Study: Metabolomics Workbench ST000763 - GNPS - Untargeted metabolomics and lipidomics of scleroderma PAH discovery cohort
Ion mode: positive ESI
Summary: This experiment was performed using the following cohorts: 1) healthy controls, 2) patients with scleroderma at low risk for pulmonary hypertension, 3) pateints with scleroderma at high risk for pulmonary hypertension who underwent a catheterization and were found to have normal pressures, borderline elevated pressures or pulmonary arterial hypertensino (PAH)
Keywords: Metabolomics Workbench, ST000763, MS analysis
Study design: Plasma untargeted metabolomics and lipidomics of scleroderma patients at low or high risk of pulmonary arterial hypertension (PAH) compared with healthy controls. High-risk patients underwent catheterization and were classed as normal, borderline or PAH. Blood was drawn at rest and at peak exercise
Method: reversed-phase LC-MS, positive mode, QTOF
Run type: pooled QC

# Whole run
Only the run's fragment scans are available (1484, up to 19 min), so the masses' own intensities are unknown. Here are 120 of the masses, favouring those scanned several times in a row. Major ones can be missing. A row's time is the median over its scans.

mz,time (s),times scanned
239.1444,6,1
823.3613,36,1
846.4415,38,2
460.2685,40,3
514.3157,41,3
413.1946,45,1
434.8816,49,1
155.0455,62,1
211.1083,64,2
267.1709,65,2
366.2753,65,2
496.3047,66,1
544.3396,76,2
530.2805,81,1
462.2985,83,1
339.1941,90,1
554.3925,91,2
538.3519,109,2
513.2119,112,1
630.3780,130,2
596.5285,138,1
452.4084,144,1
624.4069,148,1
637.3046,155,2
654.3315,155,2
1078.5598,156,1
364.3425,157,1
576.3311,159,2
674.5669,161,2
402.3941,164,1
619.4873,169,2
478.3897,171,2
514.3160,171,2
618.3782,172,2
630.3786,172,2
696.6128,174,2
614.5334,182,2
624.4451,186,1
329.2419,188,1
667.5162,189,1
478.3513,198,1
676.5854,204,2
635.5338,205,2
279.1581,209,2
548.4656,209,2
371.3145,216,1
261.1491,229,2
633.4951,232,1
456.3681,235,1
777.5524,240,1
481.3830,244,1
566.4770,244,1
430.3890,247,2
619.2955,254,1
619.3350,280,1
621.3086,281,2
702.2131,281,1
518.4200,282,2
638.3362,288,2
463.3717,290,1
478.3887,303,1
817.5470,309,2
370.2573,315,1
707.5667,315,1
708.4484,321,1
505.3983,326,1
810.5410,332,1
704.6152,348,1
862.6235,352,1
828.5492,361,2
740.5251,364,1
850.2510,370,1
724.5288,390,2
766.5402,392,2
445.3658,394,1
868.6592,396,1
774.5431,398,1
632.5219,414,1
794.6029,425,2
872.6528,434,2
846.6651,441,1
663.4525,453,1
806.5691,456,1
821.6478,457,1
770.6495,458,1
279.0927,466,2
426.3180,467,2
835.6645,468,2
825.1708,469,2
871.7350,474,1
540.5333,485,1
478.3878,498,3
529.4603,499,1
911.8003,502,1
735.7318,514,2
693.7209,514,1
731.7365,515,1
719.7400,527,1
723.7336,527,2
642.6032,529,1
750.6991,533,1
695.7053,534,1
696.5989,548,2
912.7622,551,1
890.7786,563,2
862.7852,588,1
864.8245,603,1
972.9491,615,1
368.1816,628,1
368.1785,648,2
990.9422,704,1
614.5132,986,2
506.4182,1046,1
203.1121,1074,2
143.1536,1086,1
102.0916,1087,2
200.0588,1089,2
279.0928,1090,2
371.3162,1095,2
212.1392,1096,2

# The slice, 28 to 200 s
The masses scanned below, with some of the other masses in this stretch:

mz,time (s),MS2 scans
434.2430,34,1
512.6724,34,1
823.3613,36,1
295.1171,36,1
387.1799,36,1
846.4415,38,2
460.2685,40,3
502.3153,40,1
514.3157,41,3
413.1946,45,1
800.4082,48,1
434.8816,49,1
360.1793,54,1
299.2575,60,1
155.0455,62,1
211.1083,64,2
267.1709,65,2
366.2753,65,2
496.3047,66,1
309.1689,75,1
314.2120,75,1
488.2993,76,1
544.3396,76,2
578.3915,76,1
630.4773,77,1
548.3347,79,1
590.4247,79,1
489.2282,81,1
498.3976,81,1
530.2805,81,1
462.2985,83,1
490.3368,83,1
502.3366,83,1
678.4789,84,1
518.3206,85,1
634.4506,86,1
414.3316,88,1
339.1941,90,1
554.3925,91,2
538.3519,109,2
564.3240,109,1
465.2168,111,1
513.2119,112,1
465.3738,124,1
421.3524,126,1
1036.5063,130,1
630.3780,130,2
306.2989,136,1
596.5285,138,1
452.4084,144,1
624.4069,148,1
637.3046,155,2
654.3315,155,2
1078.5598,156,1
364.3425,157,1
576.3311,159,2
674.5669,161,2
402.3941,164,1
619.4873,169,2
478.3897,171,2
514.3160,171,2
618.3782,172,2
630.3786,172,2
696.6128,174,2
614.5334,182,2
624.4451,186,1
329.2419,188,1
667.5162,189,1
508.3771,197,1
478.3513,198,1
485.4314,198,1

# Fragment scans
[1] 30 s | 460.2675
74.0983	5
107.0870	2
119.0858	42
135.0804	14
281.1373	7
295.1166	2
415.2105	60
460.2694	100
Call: Ion formula probably C26H38NO6+. Confidence 0.59.
Peak formulas, by exact mass: 460.2694: C26H38NO6+ precursor; 415.2105: C24H31O6+ (C2H7N lost); 281.1373: C15H21O5+; 135.0804: C9H11O+; 119.0858: C9H11+

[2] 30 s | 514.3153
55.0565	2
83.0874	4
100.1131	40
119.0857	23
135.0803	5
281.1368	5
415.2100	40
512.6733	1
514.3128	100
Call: Tentative formulas, best first: C30H44NO6+ 0.63. Under C30H44NO6+: fragments: 415.2100 C24H31O6+, 281.1368 C15H21O5+, 135.0803 C9H11O+, 119.0857 C9H11+, 100.1131 C6H14N+. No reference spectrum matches.

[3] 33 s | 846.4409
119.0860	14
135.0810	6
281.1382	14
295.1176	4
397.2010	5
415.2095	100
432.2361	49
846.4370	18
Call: Low-mass fragments fit 135.0810 C9H11O+, 119.0860 C9H11+. No formula scored well. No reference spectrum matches.

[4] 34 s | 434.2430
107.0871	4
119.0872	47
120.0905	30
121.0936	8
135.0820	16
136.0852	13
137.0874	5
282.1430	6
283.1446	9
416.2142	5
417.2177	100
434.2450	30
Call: Ion formula probably C26H32N3O3+. This scan alone may not settle the call. Confidence 0.76.
Peak formulas, by exact mass: 434.2450: C26H32N3O3+ precursor; 417.2177: C26H29N2O3+ (NH3 lost); 283.1446: C17H19N2O2+

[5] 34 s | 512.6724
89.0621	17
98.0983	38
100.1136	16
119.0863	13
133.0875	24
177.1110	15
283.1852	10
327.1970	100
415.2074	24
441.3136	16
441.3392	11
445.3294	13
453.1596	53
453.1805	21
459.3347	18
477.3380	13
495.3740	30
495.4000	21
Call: Low-mass fragments fit 119.0863 C9H11+. No formula scored well. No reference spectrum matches.

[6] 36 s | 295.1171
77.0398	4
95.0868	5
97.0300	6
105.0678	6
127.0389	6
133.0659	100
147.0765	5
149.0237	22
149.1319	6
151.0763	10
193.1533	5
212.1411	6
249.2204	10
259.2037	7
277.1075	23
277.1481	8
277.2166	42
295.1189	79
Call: C15H19O6+; most likely C15H18O6 as [M+H]+. No structure assigned. This scan alone may not settle the call. Confidence 0.70.
Peak formulas, by exact mass: 295.1189: C15H19O6+ precursor; 277.1075: C15H17O5+ (H2O lost); 151.0763: C9H11O2+; 149.1319: C11H17+; 149.0237: C8H5O3+; 133.0659: C9H9O+; 127.0389: C6H7O3+

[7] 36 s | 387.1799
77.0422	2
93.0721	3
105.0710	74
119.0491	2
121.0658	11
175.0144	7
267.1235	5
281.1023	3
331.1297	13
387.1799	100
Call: [M+H]+ of C22H26O6; best candidate, uncertain: Cc1ccc(C2OC3COC(c4ccc(C)cc4)OC3C(C(O)CO)O2)cc1. Confidence 0.51.
Possible structures for C22H26O6 [M+H]+ (probability): Cc1ccc(C2OC3COC(c4ccc(C)cc4)OC3C(C(O)CO)O2)cc1, p=51%; Cc1ccc(C2OCC(C(O)C(O)C3COC(c4ccc(C)cc4)O3)O2)cc1, p=5%; not listed, p=44%
Peak formulas, by exact mass: 387.1799: C22H27O6+ precursor; 281.1023: C14H17O6+; 267.1235: C14H19O5+; 121.0658: C8H9O+; 105.0710: C8H9+

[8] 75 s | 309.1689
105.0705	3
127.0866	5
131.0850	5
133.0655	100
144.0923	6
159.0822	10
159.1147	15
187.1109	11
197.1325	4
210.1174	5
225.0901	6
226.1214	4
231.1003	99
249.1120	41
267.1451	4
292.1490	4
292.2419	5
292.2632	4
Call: C17H25O5+; most likely C17H24O5 as [M+H]+. No structure assigned. Confidence 0.83.
Peak formulas, by exact mass: 249.1120: C14H17O4+ (C3H8O lost); 231.1003: C14H15O3+; 225.0901: C15H13O2+; 187.1109: C13H15O+; 133.0655: C9H9O+; 131.0850: C10H11+

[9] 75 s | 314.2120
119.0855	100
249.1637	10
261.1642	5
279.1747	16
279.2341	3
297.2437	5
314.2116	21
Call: C20H28NO2+; most likely C20H24O2 as [M+NH4]+. No structure assigned. Confidence 0.79.
Peak formulas, by exact mass: 314.2116: C20H28NO2+ precursor; 279.1747: C20H23O+ (H2O + NH3 lost); 261.1642: C20H21+ (2 H2O + NH3 lost); 249.1637: C19H21+; 119.0855: C9H11+

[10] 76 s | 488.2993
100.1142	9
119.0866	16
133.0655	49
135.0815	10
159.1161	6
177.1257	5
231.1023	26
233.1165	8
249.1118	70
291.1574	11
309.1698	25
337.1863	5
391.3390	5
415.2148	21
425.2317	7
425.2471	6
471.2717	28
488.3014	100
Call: Ion formula probably C28H42NO6+. Confidence 0.89.
Peak formulas, by exact mass: 488.3014: C28H42NO6+ precursor; 471.2717: C28H39O6+ (NH3 lost); 425.2317: C26H33O5+; 309.1698: C17H25O5+; 291.1574: C17H23O4+; 249.1118: C14H17O4+; 233.1165: C14H17O3+; 231.1023: C14H15O3+; 159.1161: C12H15+; 135.0815: C9H11O+; 133.0655: C9H9O+; 119.0866: C9H11+

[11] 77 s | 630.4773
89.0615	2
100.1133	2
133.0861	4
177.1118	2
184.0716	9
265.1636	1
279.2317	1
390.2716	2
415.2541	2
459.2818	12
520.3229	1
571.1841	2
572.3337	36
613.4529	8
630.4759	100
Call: C31H68NO11+; most likely C31H64O11 as [M+NH4]+. No structure assigned.

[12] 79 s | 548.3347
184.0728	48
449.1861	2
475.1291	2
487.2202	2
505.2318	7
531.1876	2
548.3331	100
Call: C27H51NO8P+; most likely C27H50NO8P as [M+H]+. No structure assigned. Confidence 0.70.
Peak formulas, by exact mass: 548.3331: C27H51NO8P+ precursor; 184.0728: C5H15NO4P+

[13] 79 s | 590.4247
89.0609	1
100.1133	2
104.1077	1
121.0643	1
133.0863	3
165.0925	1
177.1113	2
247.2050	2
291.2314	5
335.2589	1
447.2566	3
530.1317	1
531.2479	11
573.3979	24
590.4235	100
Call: Tentatively CCCCCCCCCc1ccc(OCCOCCOCCOCCOCCOCCOCCOCCO)cc1 or a related isomer (C31H56O9, [M+NH4]+). Confidence 0.52. Class: Phenol ethers.
Possible structures for C31H56O9 [M+NH4]+ (probability): CCCCCCCCCc1ccc(OCCOCCOCCOCCOCCOCCOCCOCCO)cc1, p=43%; CCCCCCC(C)(C)c1ccc(OCCOCCOCCOCCOCCOCCOCCOCCO)cc1, p=11%; CCCCC(CCCC)c1ccc(OCCOCCOCCOCCOCCOCCOCCOCCO)cc1, p=4%; CCC(C)CCC(CC)c1ccc(OCCOCCOCCOCCOCCOCCOCCOCCO)cc1, p=4%; not listed, p=38%
Peak formulas, by exact mass: 590.4235: C31H60NO9+ precursor; 573.3979: C31H57O9+ (NH3 lost); 447.2566: C22H39O9+; 291.2314: C19H31O2+; 247.2050: C17H27O+

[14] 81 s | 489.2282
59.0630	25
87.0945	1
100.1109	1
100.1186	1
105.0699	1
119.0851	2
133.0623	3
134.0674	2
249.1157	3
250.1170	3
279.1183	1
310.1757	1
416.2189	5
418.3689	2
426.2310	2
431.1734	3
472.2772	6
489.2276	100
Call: Low-mass fragments fit 119.0851 C9H11+, 100.1109 C6H14N+. No formula scored well. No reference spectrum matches.

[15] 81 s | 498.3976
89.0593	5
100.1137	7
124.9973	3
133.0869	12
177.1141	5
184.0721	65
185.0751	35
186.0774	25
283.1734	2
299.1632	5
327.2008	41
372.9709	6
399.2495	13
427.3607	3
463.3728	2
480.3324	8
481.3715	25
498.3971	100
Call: Neutral losses: NH3 to 481.3715. Low-mass fragments fit 89.0593 C4H9O2+. No formula scored well. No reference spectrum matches.

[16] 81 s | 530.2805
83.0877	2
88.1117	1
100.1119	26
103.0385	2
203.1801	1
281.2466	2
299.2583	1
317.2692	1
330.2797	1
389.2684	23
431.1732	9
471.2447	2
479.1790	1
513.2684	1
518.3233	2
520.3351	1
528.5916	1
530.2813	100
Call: Low-mass fragments fit 103.0385 C4H7O3+, 100.1119 C6H14N+. No formula scored well. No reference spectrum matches.

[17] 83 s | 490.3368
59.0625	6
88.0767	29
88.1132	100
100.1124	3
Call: Low-mass fragments fit 88.1132 C5H14N+, 88.0767 C4H10NO+. Tentative formulas, best first: C25H48NO8+ 0.39. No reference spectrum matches.

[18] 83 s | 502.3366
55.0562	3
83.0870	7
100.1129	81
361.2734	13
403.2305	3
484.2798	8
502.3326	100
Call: Low-mass fragments fit 100.1129 C6H14N+. Tentative formulas, best first: C26H48NO8+ 0.20. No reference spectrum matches.

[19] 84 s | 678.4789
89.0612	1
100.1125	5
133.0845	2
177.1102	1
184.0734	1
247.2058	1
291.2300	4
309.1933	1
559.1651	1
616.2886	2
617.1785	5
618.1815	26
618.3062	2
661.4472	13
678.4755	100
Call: Composition C35H68NO11+; not identified further.

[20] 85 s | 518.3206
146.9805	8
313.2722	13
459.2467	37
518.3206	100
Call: A weak lead: LPC 16:0, C24H50NO7P, [M+Na]+. Confidence 0.63.
Peak formulas, by exact mass: 518.3206: C24H50NNaO7P+ precursor; 459.2467: C21H41NaO7P+ (C3H9N lost); 313.2722: C19H37O3+

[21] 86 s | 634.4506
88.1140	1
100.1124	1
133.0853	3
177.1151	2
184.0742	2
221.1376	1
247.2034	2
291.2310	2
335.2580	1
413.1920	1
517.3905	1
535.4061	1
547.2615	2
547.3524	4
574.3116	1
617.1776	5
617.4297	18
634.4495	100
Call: [M+NH4]+ of C33H60O10; best candidate, uncertain: Nonoxynol-9, CCCCCCCCCc1ccc(OCCOCCOCCOCCOCCOCCOCCOCCOCCO)cc1. Confidence 0.58.
Possible structures for C33H60O10 [M+NH4]+ (probability): Nonoxynol-9, CCCCCCCCCc1ccc(OCCOCCOCCOCCOCCOCCOCCOCCOCCO)cc1, p=58%; not listed, p=42%
Peak formulas, by exact mass: 634.4495: C33H64NO10+ precursor; 617.4297: C33H61O10+ (NH3 lost); 517.3905: C32H53O5+; 335.2580: C21H35O3+; 291.2310: C19H31O2+; 221.1376: C10H21O5+; 133.0853: C6H13O3+

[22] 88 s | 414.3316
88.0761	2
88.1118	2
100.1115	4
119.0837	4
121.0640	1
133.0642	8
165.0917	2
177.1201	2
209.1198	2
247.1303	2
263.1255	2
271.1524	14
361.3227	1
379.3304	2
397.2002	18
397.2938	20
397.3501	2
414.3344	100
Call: Low-mass fragments fit 100.1115 C6H14N+, 88.1118 C5H14N+, 88.0761 C4H10NO+. No formula scored well. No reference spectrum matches.

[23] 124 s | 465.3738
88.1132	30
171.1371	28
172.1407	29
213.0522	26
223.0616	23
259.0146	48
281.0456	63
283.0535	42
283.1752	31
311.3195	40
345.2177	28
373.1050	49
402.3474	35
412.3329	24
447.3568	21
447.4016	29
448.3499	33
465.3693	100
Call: Neutral losses: NH3 to 448.3499. Low-mass fragments fit 88.1132 C5H14N+. No formula scored well. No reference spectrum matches.

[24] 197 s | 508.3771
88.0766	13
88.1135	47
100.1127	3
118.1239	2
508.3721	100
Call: Low-mass fragments fit 100.1127 C6H14N+, 88.0766 C4H10NO+. No formula scored well. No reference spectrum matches.

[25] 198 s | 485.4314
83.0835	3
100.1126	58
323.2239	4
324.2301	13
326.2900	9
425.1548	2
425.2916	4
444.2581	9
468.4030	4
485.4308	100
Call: Ion formula probably C28H57N2O4+. This scan alone may not settle the call. Confidence 0.82.
Peak formulas, by exact mass: 485.4308: C28H57N2O4+ precursor; 468.4030: C28H54NO4+ (NH3 lost); 100.1126: C6H14N+

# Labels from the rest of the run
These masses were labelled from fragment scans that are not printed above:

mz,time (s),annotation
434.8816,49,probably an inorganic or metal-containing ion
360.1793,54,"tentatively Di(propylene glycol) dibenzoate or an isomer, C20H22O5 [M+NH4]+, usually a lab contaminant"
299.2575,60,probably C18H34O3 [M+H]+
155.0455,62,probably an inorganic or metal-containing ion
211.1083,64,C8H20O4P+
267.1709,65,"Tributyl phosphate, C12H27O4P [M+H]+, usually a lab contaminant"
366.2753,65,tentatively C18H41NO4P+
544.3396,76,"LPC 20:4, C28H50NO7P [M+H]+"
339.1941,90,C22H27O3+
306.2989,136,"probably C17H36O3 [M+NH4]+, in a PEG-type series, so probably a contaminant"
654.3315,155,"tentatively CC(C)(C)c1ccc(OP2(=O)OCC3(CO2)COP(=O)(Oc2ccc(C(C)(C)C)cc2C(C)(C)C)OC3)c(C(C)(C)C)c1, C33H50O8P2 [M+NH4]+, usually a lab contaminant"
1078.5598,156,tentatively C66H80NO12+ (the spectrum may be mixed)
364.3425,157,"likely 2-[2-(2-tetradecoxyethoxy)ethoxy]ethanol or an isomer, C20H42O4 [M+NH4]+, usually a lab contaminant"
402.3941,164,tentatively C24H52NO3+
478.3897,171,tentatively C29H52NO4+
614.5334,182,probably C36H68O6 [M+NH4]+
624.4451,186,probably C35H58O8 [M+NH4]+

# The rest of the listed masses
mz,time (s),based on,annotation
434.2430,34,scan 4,tentatively C26H32N3O3+
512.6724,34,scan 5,unknown
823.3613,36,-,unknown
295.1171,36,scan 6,probably C15H18O6 [M+H]+
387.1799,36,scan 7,"tentatively Cc1ccc(C2OC3COC(c4ccc(C)cc4)OC3C(C(O)CO)O2)cc1, C22H26O6 [M+H]+"
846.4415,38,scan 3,unknown
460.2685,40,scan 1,tentatively C26H38NO6+
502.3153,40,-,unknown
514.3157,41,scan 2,unknown
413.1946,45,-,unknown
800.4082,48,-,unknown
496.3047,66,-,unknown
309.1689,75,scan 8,probably C17H24O5 [M+H]+
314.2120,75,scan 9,probably C20H24O2 [M+NH4]+
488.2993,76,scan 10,tentatively C28H42NO6+
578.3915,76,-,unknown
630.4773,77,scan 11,probably C31H64O11 [M+NH4]+
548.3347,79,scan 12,probably C27H50NO8P [M+H]+
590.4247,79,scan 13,"tentatively CCCCCCCCCc1ccc(OCCOCCOCCOCCOCCOCCOCCOCCO)cc1 or an isomer, C31H56O9 [M+NH4]+, usually a lab contaminant"
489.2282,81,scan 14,unknown
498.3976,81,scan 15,unknown
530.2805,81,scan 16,unknown
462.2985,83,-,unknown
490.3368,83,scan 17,unknown
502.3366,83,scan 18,unknown
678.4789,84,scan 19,probably C35H68NO11+
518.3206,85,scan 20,"tentatively LPC 16:0, C24H50NO7P [M+Na]+"
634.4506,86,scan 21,"tentatively Nonoxynol-9, C33H60O10 [M+NH4]+, usually a lab contaminant"
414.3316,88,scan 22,unknown
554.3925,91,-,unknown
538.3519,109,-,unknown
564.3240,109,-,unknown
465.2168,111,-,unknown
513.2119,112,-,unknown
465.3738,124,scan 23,unknown
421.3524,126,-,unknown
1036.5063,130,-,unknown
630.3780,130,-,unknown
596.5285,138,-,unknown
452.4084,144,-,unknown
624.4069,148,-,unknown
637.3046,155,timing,"probably [M+H]+ of the molecule that gives 654.3315 (C33H50O8P2), usually a lab contaminant"
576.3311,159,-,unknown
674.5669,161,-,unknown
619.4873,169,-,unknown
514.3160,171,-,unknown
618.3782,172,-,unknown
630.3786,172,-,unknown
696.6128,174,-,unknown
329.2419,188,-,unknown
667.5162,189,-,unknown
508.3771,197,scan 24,unknown
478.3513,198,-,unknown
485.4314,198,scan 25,tentatively C28H57N2O4+

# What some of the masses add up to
- At 155 s, 2 masses probably come from one molecule, tentatively CC(C)(C)c1ccc(OP2(=O)OCC3(CO2)COP(=O)(Oc2ccc(C(C)(C)C)cc2C(C)(C)C)OC3)c(C(C)(C)C)c1 (C33H50O8P2), usually a lab contaminant: 654.3315 [M+NH4]+ and 637.3046 [M+H]+.